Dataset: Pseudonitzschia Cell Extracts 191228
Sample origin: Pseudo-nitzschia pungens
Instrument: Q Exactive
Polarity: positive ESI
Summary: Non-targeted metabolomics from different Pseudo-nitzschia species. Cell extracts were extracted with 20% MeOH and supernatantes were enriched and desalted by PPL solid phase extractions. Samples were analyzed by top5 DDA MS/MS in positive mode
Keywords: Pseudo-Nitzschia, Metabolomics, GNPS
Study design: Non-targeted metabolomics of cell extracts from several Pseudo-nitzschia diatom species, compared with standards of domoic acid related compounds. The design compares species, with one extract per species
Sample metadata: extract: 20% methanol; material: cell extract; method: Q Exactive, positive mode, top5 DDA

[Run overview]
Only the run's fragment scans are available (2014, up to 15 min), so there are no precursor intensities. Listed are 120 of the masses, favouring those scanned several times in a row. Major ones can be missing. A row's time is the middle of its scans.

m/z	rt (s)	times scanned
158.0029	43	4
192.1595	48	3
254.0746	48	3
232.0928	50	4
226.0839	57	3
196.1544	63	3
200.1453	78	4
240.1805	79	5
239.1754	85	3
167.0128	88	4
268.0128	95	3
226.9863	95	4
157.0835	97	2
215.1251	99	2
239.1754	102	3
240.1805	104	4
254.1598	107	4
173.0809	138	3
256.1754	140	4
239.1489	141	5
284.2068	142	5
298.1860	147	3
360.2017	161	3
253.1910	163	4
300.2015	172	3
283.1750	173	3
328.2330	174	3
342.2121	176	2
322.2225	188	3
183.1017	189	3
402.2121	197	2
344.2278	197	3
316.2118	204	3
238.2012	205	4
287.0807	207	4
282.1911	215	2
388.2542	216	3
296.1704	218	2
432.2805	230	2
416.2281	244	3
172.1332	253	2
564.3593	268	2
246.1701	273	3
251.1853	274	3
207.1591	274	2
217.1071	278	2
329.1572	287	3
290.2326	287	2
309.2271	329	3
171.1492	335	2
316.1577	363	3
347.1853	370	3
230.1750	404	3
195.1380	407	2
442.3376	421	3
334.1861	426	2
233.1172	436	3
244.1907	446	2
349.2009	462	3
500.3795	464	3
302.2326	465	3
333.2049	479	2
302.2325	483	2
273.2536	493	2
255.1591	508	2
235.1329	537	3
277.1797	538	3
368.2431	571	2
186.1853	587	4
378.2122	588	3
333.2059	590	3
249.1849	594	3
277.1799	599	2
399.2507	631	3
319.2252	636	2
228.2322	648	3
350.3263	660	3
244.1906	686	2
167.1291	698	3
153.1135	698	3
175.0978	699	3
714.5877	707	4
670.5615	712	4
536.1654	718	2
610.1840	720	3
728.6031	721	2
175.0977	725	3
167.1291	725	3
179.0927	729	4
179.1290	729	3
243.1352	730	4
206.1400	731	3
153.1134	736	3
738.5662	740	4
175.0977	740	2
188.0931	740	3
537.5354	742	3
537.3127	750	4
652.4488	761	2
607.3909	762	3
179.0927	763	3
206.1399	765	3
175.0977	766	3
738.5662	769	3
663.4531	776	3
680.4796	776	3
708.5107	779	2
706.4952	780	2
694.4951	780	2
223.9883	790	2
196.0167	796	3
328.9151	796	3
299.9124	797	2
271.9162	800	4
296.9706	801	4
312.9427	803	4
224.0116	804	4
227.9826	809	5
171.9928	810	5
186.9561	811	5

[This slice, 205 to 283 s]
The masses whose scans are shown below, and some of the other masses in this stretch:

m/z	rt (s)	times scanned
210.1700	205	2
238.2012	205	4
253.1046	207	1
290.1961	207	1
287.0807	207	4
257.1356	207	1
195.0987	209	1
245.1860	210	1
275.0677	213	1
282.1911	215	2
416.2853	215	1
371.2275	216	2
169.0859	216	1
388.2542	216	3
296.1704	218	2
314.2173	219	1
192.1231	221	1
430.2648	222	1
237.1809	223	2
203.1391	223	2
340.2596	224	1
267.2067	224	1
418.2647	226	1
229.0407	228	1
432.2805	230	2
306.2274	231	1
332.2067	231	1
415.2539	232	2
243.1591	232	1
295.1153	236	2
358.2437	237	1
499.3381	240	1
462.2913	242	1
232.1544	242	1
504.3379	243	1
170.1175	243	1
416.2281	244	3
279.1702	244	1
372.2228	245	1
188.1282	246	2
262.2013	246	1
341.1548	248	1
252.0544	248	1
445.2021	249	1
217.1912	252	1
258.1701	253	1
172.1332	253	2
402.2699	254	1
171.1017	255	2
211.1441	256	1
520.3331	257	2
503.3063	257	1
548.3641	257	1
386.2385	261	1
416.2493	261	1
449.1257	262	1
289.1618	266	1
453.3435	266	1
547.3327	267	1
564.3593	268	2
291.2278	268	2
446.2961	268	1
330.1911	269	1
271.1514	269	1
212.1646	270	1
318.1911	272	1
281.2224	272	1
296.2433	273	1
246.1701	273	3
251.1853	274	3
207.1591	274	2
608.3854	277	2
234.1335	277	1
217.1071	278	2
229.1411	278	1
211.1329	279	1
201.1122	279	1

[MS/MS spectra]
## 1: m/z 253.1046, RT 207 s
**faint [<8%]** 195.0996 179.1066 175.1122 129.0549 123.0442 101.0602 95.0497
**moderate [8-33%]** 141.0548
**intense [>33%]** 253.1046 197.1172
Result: Best ion formula, uncertain: C11H18NaO5+. Estimated probability 0.60.
Peak assignments:
95.0497 = C6H7O+ (loss of C5H11NaO4)
101.0602 = C5H9O2+ (loss of C6H9NaO3)
123.0442 = C7H7O2+
129.0549 = C6H9O3+ (loss of C5H9NaO2)
141.0548 = C7H9O3+ (loss of C4H9NaO2)
179.1066 = C11H15O2+
195.0996 = C9H16NaO3+ (loss of C2H2O2)
253.1046 = C11H18NaO5+ precursor

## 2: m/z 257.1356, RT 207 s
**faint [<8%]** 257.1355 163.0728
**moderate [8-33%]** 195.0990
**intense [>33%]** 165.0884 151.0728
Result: Best ion formula, uncertain: C9H17N6O3+. Estimated probability 0.64.
Ranked candidates for C9H16N6O3 [M+H]+:
COCNc1nc(NCC=O)nc(NCOC)n1: 0.11
N-[4,6-bis(methoxymethylamino)-1,3,5-triazin-2-yl]acetamide, COCNc1nc(NCOC)nc(NC(C)=O)n1: 0.05
other: 0.84
Peak assignments:
163.0728 = C6H7N6+
165.0884 = C6H9N6+ (loss of C3H8O3)
195.0990 = C7H11N6O+ (loss of C2H6O2)
257.1355 = C9H17N6O3+ precursor

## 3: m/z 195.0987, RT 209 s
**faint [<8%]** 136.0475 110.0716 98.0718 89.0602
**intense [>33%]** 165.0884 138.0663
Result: Neutral losses: CH2O to 165.0884. Tentative formulas, best first: C7H11N6O+ 0.50. Top candidate: [M+H]+ of C7H10N6O. If C7H11N6O+: assigned product ions: 165.0884 C6H9N6+, 138.0663 C6H8N3O+.

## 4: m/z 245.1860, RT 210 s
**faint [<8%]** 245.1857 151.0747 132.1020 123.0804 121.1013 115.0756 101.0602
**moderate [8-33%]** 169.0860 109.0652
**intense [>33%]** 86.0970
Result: [M+H]+ of C12H24N2O3; a weak lead is Leucylleucine, CC(C)CC(N)C(=O)NC(CC(C)C)C(=O)O or something close to it. Estimated probability 0.67. Class: Carboxylic acids and derivatives.
Peak assignments:
86.0970 = C5H12N+ (loss of C7H13NO3)
109.0652 = C7H9O+
115.0756 = C6H11O2+ (loss of C6H14N2O)
121.1013 = C9H13+
123.0804 = C8H11O+
245.1857 = C12H25N2O3+ precursor

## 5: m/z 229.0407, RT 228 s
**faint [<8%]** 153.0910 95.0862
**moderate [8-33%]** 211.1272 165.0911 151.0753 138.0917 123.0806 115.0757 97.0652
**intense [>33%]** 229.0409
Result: No annotation.

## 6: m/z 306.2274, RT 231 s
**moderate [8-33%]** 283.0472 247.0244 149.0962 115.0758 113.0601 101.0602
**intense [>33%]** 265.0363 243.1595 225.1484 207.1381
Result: Best ion formula, uncertain: C15H32NO5+. This spectrum alone may not be enough to confirm it. Estimated probability 0.60.
Peak assignments:
101.0602 = C5H9O2+
113.0601 = C6H9O2+
115.0758 = C6H11O2+ (loss of C9H21NO3)
149.0962 = C10H13O+
207.1381 = C13H19O2+
225.1484 = C13H21O3+
243.1595 = C13H23O4+

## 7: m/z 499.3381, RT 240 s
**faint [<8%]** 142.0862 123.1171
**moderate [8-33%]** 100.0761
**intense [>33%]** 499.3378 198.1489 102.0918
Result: Tentative formulas, best first: C26H47N2O7+ 0.67. If C26H47N2O7+: assigned product ions: 198.1489 C11H20NO2+, 142.0862 C7H12NO2+, 102.0918 C5H12NO+, 100.0761 C5H10NO+.

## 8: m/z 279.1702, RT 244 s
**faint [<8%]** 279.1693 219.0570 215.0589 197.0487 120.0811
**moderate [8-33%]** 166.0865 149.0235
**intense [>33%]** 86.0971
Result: Likely formula C15H22N2O3 ([M+H]+, ion C15H23N2O3+). Estimated probability 0.98. Class: Carboxylic acids and derivatives.
Ranked candidates for C15H22N2O3 [M+H]+:
H-Ile-Phe, CCC(C)C(N)C(=O)NC(Cc1ccccc1)C(=O)O: 0.17
H-Leu-Phe-OH, CC(C)CC(N)C(=O)NC(Cc1ccccc1)C(=O)O: 0.06
other: 0.77
Peak assignments:
86.0971 = C5H12N+ (loss of C10H11NO3)
120.0811 = C8H10N+ (loss of C7H13NO3)
149.0235 = C8H5O3+ (loss of C7H18N2)
166.0865 = C9H12NO2+ (loss of C6H11NO)
279.1693 = C15H23N2O3+ precursor

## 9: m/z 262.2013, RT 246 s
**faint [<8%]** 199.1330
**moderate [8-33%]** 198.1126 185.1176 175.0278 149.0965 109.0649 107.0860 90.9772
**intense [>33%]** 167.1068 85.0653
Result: Likely formula C13H24O4 ([M+NH4]+, ion C13H28NO4+). Estimated probability 0.84.
Peak assignments:
85.0653 = C5H9O+ (loss of C8H19NO3)
107.0860 = C8H11+
109.0649 = C7H9O+
149.0965 = C10H13O+
167.1068 = C10H15O2+
185.1176 = C10H17O3+
199.1330 = C11H19O3+

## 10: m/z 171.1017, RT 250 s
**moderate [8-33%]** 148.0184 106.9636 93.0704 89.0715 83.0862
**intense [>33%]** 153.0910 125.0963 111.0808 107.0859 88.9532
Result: Ion formula C9H15O3+; adduct and structure open. May be an in-source fragment. Estimated probability 1.00.
Peak assignments:
83.0862 = C6H11+ (loss of C3H4O3)
93.0704 = C7H9+ (loss of C2H6O3)
107.0859 = C8H11+ (loss of CH2O2 + H2O)
111.0808 = C7H11O+ (loss of C2H4O2)
125.0963 = C8H13O+ (loss of CH2O2)
153.0910 = C9H13O2+ (loss of H2O)

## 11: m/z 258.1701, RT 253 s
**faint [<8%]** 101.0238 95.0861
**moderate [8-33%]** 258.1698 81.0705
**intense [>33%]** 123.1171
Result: Likely formula C13H20O4 ([M+NH4]+, ion C13H24NO4+). Estimated probability 0.81.
Peak assignments:
81.0705 = C6H9+ (loss of C7H15NO4)
95.0861 = C7H11+ (loss of C6H13NO4)
123.1171 = C9H15+ (loss of C4H9NO4)
258.1698 = C13H24NO4+ precursor

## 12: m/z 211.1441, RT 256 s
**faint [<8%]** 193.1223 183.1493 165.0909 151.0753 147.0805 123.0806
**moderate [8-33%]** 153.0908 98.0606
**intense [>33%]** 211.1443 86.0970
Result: Best ion formula, uncertain: C11H19N2O2+. Estimated probability 0.85.
Peak assignments:
86.0970 = C5H12N+ (loss of C6H7NO2)
98.0606 = C5H8NO+ (loss of C6H11NO)
123.0806 = C8H11O+ (loss of C3H8N2O)
147.0805 = C10H11O+
151.0753 = C9H11O2+ (loss of C2H8N2)
153.0908 = C9H13O2+ (loss of C2H6N2)
165.0909 = C10H13O2+ (loss of CH6N2)
183.1493 = C10H19N2O+ (loss of CO)
211.1443 = C11H19N2O2+ precursor

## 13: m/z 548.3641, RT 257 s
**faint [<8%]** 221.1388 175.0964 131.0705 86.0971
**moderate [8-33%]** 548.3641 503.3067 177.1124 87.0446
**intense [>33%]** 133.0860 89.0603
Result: Likely formula C24H50O12 ([M+NH4]+, ion C24H54NO12+). Estimated probability 0.93. Class: Organooxygen compounds.
Ranked candidates for C24H50O12 [M+NH4]+:
CCOCCOCCOCCOCCOCCOCCOCCOCCOCCOCCOCCO (in silico): 0.13
other: 0.87
Peak assignments:
87.0446 = C4H7O2+
89.0603 = C4H9O2+
131.0705 = C6H11O3+
133.0860 = C6H13O3+
177.1124 = C8H17O4+
221.1388 = C10H21O5+
503.3067 = C22H47O12+ (loss of C2H7N)
548.3641 = C24H54NO12+ precursor

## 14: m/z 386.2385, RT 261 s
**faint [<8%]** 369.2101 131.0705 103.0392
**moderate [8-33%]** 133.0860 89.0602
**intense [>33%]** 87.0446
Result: Likely formula C16H32O9 ([M+NH4]+, ion C16H36NO9+). Estimated probability 1.00.
Ranked candidates for C16H32O9 [M+NH4]+:
CC(=O)OCCOCCOCCOCCOCCOCCOCCO (in silico): 0.07
COC(=O)CCOCCOCCOCCOCCOCCOCCO: 0.03
other: 0.90
Peak assignments:
87.0446 = C4H7O2+
89.0602 = C4H9O2+
133.0860 = C6H13O3+

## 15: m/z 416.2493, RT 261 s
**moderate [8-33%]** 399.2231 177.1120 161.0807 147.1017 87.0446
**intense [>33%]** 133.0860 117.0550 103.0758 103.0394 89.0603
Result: Likely formula C17H34O10 ([M+NH4]+, ion C17H38NO10+). Estimated probability 0.94.
Peak assignments:
87.0446 = C4H7O2+
89.0603 = C4H9O2+
103.0394 = C4H7O3+
103.0758 = C5H11O2+
117.0550 = C5H9O3+
133.0860 = C6H13O3+
147.1017 = C7H15O3+
161.0807 = C7H13O4+
177.1120 = C8H17O4+
399.2231 = C17H35O10+ (loss of NH3)

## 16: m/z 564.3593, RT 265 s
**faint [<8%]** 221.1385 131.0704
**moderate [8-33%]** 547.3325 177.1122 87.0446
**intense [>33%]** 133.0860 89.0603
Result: C24H50O13, seen as [M+NH4]+. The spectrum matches dodecaethylene glycol, OCCOCCOCCOCCOCCOCCOCCOCCOCCOCCOCCOCCO (MSI level 2).
Peak assignments:
87.0446 = C4H7O2+
89.0603 = C4H9O2+ from *CCOCCO
131.0704 = C6H11O3+
133.0860 = C6H13O3+ from *CCOCCOCCO
177.1122 = C8H17O4+ from *CCOCCOCCOCCO
221.1385 = C10H21O5+ from *CCOCCOCCOCCOCCO
547.3325 = C24H51O13+ (loss of NH3)

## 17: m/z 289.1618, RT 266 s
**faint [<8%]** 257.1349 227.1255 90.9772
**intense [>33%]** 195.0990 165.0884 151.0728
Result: Ion formula C10H21N6O4+; adduct and structure open. Estimated probability 0.95. Class: Organooxygen compounds.
Peak assignments:
195.0990 = C7H11N6O+
227.1255 = C8H15N6O2+ (loss of C2H6O2)

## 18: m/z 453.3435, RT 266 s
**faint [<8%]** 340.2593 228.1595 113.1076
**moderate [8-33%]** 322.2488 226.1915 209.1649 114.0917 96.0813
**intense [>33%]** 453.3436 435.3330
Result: Ion formula C24H45N4O4+; adduct and structure open. Estimated probability 0.99. Class: Lactams.
Peak assignments:
96.0813 = C6H10N+
113.1076 = C6H13N2+
114.0917 = C6H12NO+
209.1649 = C12H21N2O+
226.1915 = C12H24N3O+
228.1595 = C12H22NO3+
322.2488 = C18H32N3O2+ (loss of C6H13NO2)
340.2593 = C18H34N3O3+ (loss of C6H11NO)
435.3330 = C24H43N4O3+ (loss of H2O)
453.3436 = C24H45N4O4+ precursor

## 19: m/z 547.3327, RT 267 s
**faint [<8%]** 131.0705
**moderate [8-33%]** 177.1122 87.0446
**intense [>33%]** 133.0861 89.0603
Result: Comes out with scan 16, and the two masses fit one molecule, C24H50O13, as [M+NH4]+ there and [M+H]+ here. The ion is then C24H51O13+.
Peak assignments:
87.0446 = C4H7O2+
89.0603 = C4H9O2+
133.0861 = C6H13O3+
177.1122 = C8H17O4+

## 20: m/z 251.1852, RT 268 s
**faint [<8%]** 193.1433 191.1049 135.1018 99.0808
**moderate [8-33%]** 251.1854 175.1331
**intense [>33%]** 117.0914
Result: Likely formula C12H26O5 ([M+H]+, ion C12H27O5+). Estimated probability 0.98. Class: Organooxygen compounds.
Ranked candidates for C12H26O5 [M+H]+:
CC(O)COCC(C)OC(C)COCC(C)O: 0.29
Tetrapropylene glycol, CC(O)COC(C)COC(C)COC(C)CO: 0.18
CC(O)COC(C)COCC(C)OCC(C)O: 0.17
1-[2-[2-(2-hydroxypropoxy)propoxy]propoxy]propan-2-ol, CC(O)COCC(C)OCC(C)OCC(C)O: 0.09
3-[3-[3-(3-hydroxypropoxy)propoxy]propoxy]propan-1-ol, OCCCOCCCOCCCOCCCO: 0.09
other: 0.18
Peak assignments:
99.0808 = C6H11O+
117.0914 = C6H13O2+ (loss of C6H14O3)
135.1018 = C6H15O3+ (loss of C6H12O2)
175.1331 = C9H19O3+ (loss of C3H8O2)
251.1854 = C12H27O5+ precursor

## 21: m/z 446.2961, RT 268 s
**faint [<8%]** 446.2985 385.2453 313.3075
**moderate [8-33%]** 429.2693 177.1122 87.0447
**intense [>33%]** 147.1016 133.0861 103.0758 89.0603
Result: Likely formula C19H40O10 ([M+NH4]+, ion C19H44NO10+). Estimated probability 0.98. Class: Organooxygen compounds.
Ranked candidates for C19H40O10 [M+NH4]+:
nonaethylene glycol monomethyl ether, COCCOCCOCCOCCOCCOCCOCCOCCOCCO: 0.50
other: 0.50
Peak assignments:
87.0447 = C4H7O2+
89.0603 = C4H9O2+
103.0758 = C5H11O2+
133.0861 = C6H13O3+
147.1016 = C7H15O3+
177.1122 = C8H17O4+
429.2693 = C19H41O10+ (loss of NH3)
446.2985 = C19H44NO10+ precursor

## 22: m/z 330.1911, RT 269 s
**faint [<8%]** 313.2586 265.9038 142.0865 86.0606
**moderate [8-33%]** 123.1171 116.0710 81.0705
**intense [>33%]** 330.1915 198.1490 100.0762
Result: Ion formula C16H28NO6+; adduct and structure open. Estimated probability 0.91.
Peak assignments:
81.0705 = C6H9+
86.0606 = C4H8NO+
100.0762 = C5H10NO+
116.0710 = C5H10NO2+
123.1171 = C9H15+
142.0865 = C7H12NO2+ (loss of C9H16O4)
198.1490 = C11H20NO2+ (loss of C5H8O4)
330.1915 = C16H28NO6+ precursor

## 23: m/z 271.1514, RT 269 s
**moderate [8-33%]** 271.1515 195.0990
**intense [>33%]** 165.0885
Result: Ion formula C10H19N6O3+; adduct and structure open. This ion alone may not settle the call. Estimated probability 0.92.
Peak assignments:
165.0885 = C6H9N6+ (loss of C4H10O3)
195.0990 = C7H11N6O+ (loss of C3H8O2)
271.1515 = C10H19N6O3+ precursor

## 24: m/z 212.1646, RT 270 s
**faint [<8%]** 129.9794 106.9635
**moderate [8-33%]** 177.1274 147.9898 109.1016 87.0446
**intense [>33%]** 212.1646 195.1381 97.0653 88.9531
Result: Ion formula C12H22NO2+; adduct and structure open. Estimated probability 0.99.
Peak assignments:
87.0446 = C4H7O2+ (loss of C8H15N)
97.0653 = C6H9O+ (loss of C6H13NO)
109.1016 = C8H13+ (loss of C4H9NO2)
177.1274 = C12H17O+ (loss of H2O + NH3)
195.1381 = C12H19O2+ (loss of NH3)
212.1646 = C12H22NO2+ precursor

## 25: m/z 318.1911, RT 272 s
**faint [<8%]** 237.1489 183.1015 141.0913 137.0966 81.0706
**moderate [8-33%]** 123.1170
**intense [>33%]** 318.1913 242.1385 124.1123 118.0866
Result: Best ion formula, uncertain: C15H28NO6+. Estimated probability 0.51.
Peak assignments:
81.0706 = C6H9+
118.0866 = C5H12NO2+
123.1170 = C9H15+ (loss of C6H13NO6)
124.1123 = C8H14N+ (loss of C7H14O6)
137.0966 = C9H13O+ (loss of C6H15NO5)
141.0913 = C8H13O2+ (loss of C7H15NO4)
183.1015 = C10H15O3+ (loss of C5H13NO3)
237.1489 = C14H21O3+
242.1385 = C12H20NO4+ (loss of C3H8O2)
318.1913 = C15H28NO6+ precursor

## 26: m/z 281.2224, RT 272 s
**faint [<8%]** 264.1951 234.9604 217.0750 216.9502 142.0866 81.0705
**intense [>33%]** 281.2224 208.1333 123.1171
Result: Likely formula C16H28N2O2 ([M+H]+, ion C16H29N2O2+). Estimated probability 0.94.
Ranked candidates for C16H28N2O2 [M+H]+:
CC(C)C1CC(=O)N(C2CC(C)(C)NC(C)(C)C2)C1=O: 0.23
CCCC1CC(=O)N(C2CC(C)(C)NC(C)(C)C2)C1=O: 0.08
other: 0.69
Peak assignments:
81.0705 = C6H9+
123.1171 = C9H15+ (loss of C7H14N2O2)
142.0866 = C7H12NO2+ (loss of C9H17N)
208.1333 = C12H18NO2+ (loss of C4H11N)
281.2224 = C16H29N2O2+ precursor

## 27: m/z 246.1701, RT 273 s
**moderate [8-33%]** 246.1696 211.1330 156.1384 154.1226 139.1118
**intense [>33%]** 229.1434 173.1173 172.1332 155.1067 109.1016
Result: Ion formula C12H24NO4+; adduct and structure open. Estimated probability 1.00.
Peak assignments:
109.1016 = C8H13+ (loss of C4H11NO4)
139.1118 = C9H15O+ (loss of C3H9NO3)
154.1226 = C9H16NO+ (loss of C3H8O3)
155.1067 = C9H15O2+ (loss of C3H9NO2)
156.1384 = C9H18NO+ (loss of C3H6O3)
172.1332 = C9H18NO2+ (loss of C3H6O2)
173.1173 = C9H17O3+ (loss of C3H7NO)
211.1330 = C12H19O3+ (loss of H2O + NH3)
229.1434 = C12H21O4+ (loss of NH3)
246.1696 = C12H24NO4+ precursor

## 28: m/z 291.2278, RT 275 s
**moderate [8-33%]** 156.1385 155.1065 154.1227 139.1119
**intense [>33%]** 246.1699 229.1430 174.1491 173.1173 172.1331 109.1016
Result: Likely formula C14H27NO4 ([M+NH4]+, ion C14H31N2O4+). Estimated probability 0.77.
Peak assignments:
109.1016 = C8H13+
139.1119 = C9H15O+
154.1227 = C9H16NO+
155.1065 = C9H15O2+
156.1385 = C9H18NO+ (loss of C5H13NO3)
172.1331 = C9H18NO2+ (loss of C5H13NO2)
173.1173 = C9H17O3+ (loss of C5H14N2O)
174.1491 = C9H20NO2+ (loss of C5H11NO2)
246.1699 = C12H24NO4+ (loss of C2H7N)

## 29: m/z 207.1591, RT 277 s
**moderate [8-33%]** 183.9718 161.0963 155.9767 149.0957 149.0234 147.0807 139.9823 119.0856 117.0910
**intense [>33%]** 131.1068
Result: Likely formula C10H22O4 ([M+H]+, ion C10H23O4+). Estimated probability 0.96.
Peak assignments:
117.0910 = C6H13O2+ (loss of C4H10O2)
119.0856 = C9H11+
131.1068 = C7H15O2+ (loss of C3H8O2)

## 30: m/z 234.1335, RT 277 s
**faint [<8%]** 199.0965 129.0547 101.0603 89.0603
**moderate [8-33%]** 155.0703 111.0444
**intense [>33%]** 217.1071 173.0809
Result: Ion formula C10H20NO5+; adduct and structure open. Estimated probability 1.00.
Peak assignments:
111.0444 = C6H7O2+
129.0547 = C6H9O3+ (loss of C4H11NO2)
155.0703 = C8H11O3+
173.0809 = C8H13O4+ (loss of C2H7NO)
199.0965 = C10H15O4+ (loss of H2O + NH3)
217.1071 = C10H17O5+ (loss of NH3)

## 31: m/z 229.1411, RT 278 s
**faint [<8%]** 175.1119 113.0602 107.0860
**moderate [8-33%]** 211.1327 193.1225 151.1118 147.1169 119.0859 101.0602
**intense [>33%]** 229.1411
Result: Comes out with scan 29, and the two masses fit one molecule, C10H22O4, as [M+H]+ there and [M+Na]+ here. That would make the ion C10H22NaO4+.
Peak assignments:
101.0602 = C5H9O2+
107.0860 = C8H11+
113.0602 = C6H9O2+
119.0859 = C9H11+
151.1118 = C10H15O+
229.1411 = C10H22NaO4+ precursor

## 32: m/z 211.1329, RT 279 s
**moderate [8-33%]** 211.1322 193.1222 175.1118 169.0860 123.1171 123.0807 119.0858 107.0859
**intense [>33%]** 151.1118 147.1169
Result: Ion formula C12H19O3+; adduct and structure open. Estimated probability 1.00.
Peak assignments:
107.0859 = C8H11+ (loss of C4H8O3)
119.0858 = C9H11+ (loss of C3H8O3)
123.0807 = C8H11O+ (loss of C4H8O2)
123.1171 = C9H15+ (loss of C3H4O3)
147.1169 = C11H15+ (loss of CH2O2 + H2O)
151.1118 = C10H15O+ (loss of C2H4O2)
169.0860 = C9H13O3+ (loss of C3H6)
175.1118 = C12H15O+ (loss of 2 H2O)
193.1222 = C12H17O2+ (loss of H2O)
211.1322 = C12H19O3+ precursor

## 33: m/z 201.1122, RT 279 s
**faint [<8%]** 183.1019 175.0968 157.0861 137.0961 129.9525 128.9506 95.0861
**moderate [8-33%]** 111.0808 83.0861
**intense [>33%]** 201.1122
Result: Ion formula C10H17O4+; adduct and structure open. Estimated probability 1.00.
Peak assignments:
83.0861 = C6H11+ (loss of C4H6O4)
95.0861 = C7H11+ (loss of C3H6O4)
111.0808 = C7H11O+ (loss of C3H6O3)
137.0961 = C9H13O+ (loss of CH2O2 + H2O)
157.0861 = C8H13O3+ (loss of C2H4O)
175.0968 = C8H15O4+ (loss of C2H2)
183.1019 = C10H15O3+ (loss of H2O)
201.1122 = C10H17O4+ precursor

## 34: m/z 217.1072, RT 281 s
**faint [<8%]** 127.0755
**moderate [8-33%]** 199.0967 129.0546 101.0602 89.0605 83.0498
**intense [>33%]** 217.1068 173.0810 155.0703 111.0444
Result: Ion formula C10H17O5+; adduct and structure open. Estimated probability 0.99.
Peak assignments:
83.0498 = C5H7O+ (loss of C5H10O4)
89.0605 = C4H9O2+ (loss of C6H8O3)
101.0602 = C5H9O2+ (loss of C5H8O3)
111.0444 = C6H7O2+ (loss of C4H10O3)
127.0755 = C7H11O2+ (loss of C3H6O3)
129.0546 = C6H9O3+ (loss of C4H8O2)
155.0703 = C8H11O3+ (loss of C2H6O2)
173.0810 = C8H13O4+ (loss of C2H4O)
199.0967 = C10H15O4+ (loss of H2O)
217.1068 = C10H17O5+ precursor

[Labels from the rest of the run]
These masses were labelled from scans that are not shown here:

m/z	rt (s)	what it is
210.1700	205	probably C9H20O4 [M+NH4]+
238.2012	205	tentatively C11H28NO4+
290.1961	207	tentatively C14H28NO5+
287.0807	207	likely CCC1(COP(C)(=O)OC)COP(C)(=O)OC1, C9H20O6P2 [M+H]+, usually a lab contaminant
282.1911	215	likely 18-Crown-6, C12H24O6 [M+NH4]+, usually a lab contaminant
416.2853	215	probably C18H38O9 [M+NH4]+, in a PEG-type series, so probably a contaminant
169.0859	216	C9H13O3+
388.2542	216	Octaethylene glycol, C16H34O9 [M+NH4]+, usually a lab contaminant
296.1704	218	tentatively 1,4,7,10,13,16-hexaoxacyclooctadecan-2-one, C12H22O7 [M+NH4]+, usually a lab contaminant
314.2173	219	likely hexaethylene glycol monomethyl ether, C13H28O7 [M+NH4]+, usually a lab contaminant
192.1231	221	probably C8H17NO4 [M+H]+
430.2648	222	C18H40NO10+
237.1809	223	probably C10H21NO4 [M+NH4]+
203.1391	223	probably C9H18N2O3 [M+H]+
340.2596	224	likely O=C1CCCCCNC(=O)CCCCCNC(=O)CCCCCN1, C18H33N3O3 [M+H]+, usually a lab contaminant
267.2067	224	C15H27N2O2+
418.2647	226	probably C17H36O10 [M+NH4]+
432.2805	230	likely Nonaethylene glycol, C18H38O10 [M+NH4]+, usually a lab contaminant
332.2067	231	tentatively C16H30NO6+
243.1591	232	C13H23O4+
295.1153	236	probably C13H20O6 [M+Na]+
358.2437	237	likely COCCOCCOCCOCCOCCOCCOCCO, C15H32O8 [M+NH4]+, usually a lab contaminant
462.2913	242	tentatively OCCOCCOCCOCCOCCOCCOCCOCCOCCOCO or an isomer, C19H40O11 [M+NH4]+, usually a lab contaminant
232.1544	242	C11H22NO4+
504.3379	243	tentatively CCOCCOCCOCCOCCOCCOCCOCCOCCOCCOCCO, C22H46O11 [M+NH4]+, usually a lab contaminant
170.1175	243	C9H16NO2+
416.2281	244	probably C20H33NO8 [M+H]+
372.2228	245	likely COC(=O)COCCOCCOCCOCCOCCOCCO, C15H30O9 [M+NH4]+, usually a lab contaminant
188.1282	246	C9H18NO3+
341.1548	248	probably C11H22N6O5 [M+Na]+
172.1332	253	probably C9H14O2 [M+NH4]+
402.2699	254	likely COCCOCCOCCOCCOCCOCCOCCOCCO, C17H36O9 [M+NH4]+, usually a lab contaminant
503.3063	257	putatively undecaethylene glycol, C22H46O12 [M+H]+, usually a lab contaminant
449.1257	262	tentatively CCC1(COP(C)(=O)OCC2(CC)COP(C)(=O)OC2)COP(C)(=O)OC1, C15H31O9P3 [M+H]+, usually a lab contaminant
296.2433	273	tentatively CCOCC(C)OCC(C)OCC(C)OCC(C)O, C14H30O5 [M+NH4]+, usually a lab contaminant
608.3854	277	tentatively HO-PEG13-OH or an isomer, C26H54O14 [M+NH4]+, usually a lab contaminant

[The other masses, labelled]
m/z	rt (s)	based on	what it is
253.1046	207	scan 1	tentatively C11H18NaO5+
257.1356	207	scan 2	tentatively C9H17N6O3+
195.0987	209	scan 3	not assigned
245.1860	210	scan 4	tentatively Leucylleucine or an isomer, C12H24N2O3 [M+H]+
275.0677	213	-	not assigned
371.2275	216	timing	probably [M+H]+ of the molecule that gives 388.2542 (Octaethylene glycol), usually a lab contaminant
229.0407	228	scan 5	not assigned
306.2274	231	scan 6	tentatively C15H32NO5+
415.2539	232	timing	probably [M+H]+ of the molecule that gives 432.2805 (likely Nonaethylene glycol), usually a lab contaminant
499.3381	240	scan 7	not assigned
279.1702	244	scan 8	probably C15H22N2O3 [M+H]+
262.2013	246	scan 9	probably C13H24O4 [M+NH4]+
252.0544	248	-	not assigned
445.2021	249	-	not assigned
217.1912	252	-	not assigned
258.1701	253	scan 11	probably C13H20O4 [M+NH4]+
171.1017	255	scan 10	C9H15O3+
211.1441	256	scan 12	tentatively C11H19N2O2+
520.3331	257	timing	probably [M+NH4]+ of the molecule that gives 503.3063 (putatively undecaethylene glycol), usually a lab contaminant
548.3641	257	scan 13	probably C24H50O12 [M+NH4]+, in a PEG-type series, so probably a contaminant
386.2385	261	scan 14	probably C16H32O9 [M+NH4]+
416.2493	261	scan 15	probably C17H34O10 [M+NH4]+
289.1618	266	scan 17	C10H21N6O4+
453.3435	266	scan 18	C24H45N4O4+
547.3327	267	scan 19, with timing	probably [M+H]+ of the molecule that gives 564.3593 (putatively dodecaethylene glycol), usually a lab contaminant
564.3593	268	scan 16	putatively dodecaethylene glycol, C24H50O13 [M+NH4]+, usually a lab contaminant
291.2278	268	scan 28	probably C14H27NO4 [M+NH4]+
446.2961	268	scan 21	probably C19H40O10 [M+NH4]+, in a PEG-type series, so probably a contaminant
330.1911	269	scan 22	C16H28NO6+
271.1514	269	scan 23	probably C10H19N6O3+
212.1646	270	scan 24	C12H22NO2+
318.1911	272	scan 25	tentatively C15H28NO6+
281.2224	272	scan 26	probably C16H28N2O2 [M+H]+
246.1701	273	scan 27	C12H24NO4+
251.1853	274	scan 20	probably C12H26O5 [M+H]+
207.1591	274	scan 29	probably C10H22O4 [M+H]+
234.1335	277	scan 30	C10H20NO5+
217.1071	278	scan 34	C10H17O5+
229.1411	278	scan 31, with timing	probably [M+Na]+ of the molecule that gives 207.1591 (C10H22O4)
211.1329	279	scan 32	C12H19O3+
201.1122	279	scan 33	C10H17O4+

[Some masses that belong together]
- At 216 s, 2 masses probably come from one molecule, Octaethylene glycol (C16H34O9), usually a lab contaminant: 388.2542 [M+NH4]+ and 371.2275 [M+H]+.
- At 230 s, 2 masses probably come from one molecule, likely Nonaethylene glycol (C18H38O10), usually a lab contaminant: 432.2805 [M+NH4]+ and 415.2539 [M+H]+.
- At 257 s, 2 masses probably come from one molecule, putatively undecaethylene glycol (C22H46O12), usually a lab contaminant: 503.3063 [M+H]+ and 520.3331 [M+NH4]+.
- At 268 s, 2 masses probably come from one molecule, putatively dodecaethylene glycol (C24H50O13), usually a lab contaminant: 564.3593 [M+NH4]+ and 547.3327 [M+H]+.
- At 274 s, 2 masses probably come from one molecule, C10H22O4: 207.1591 [M+H]+ and 229.1411 [M+Na]+.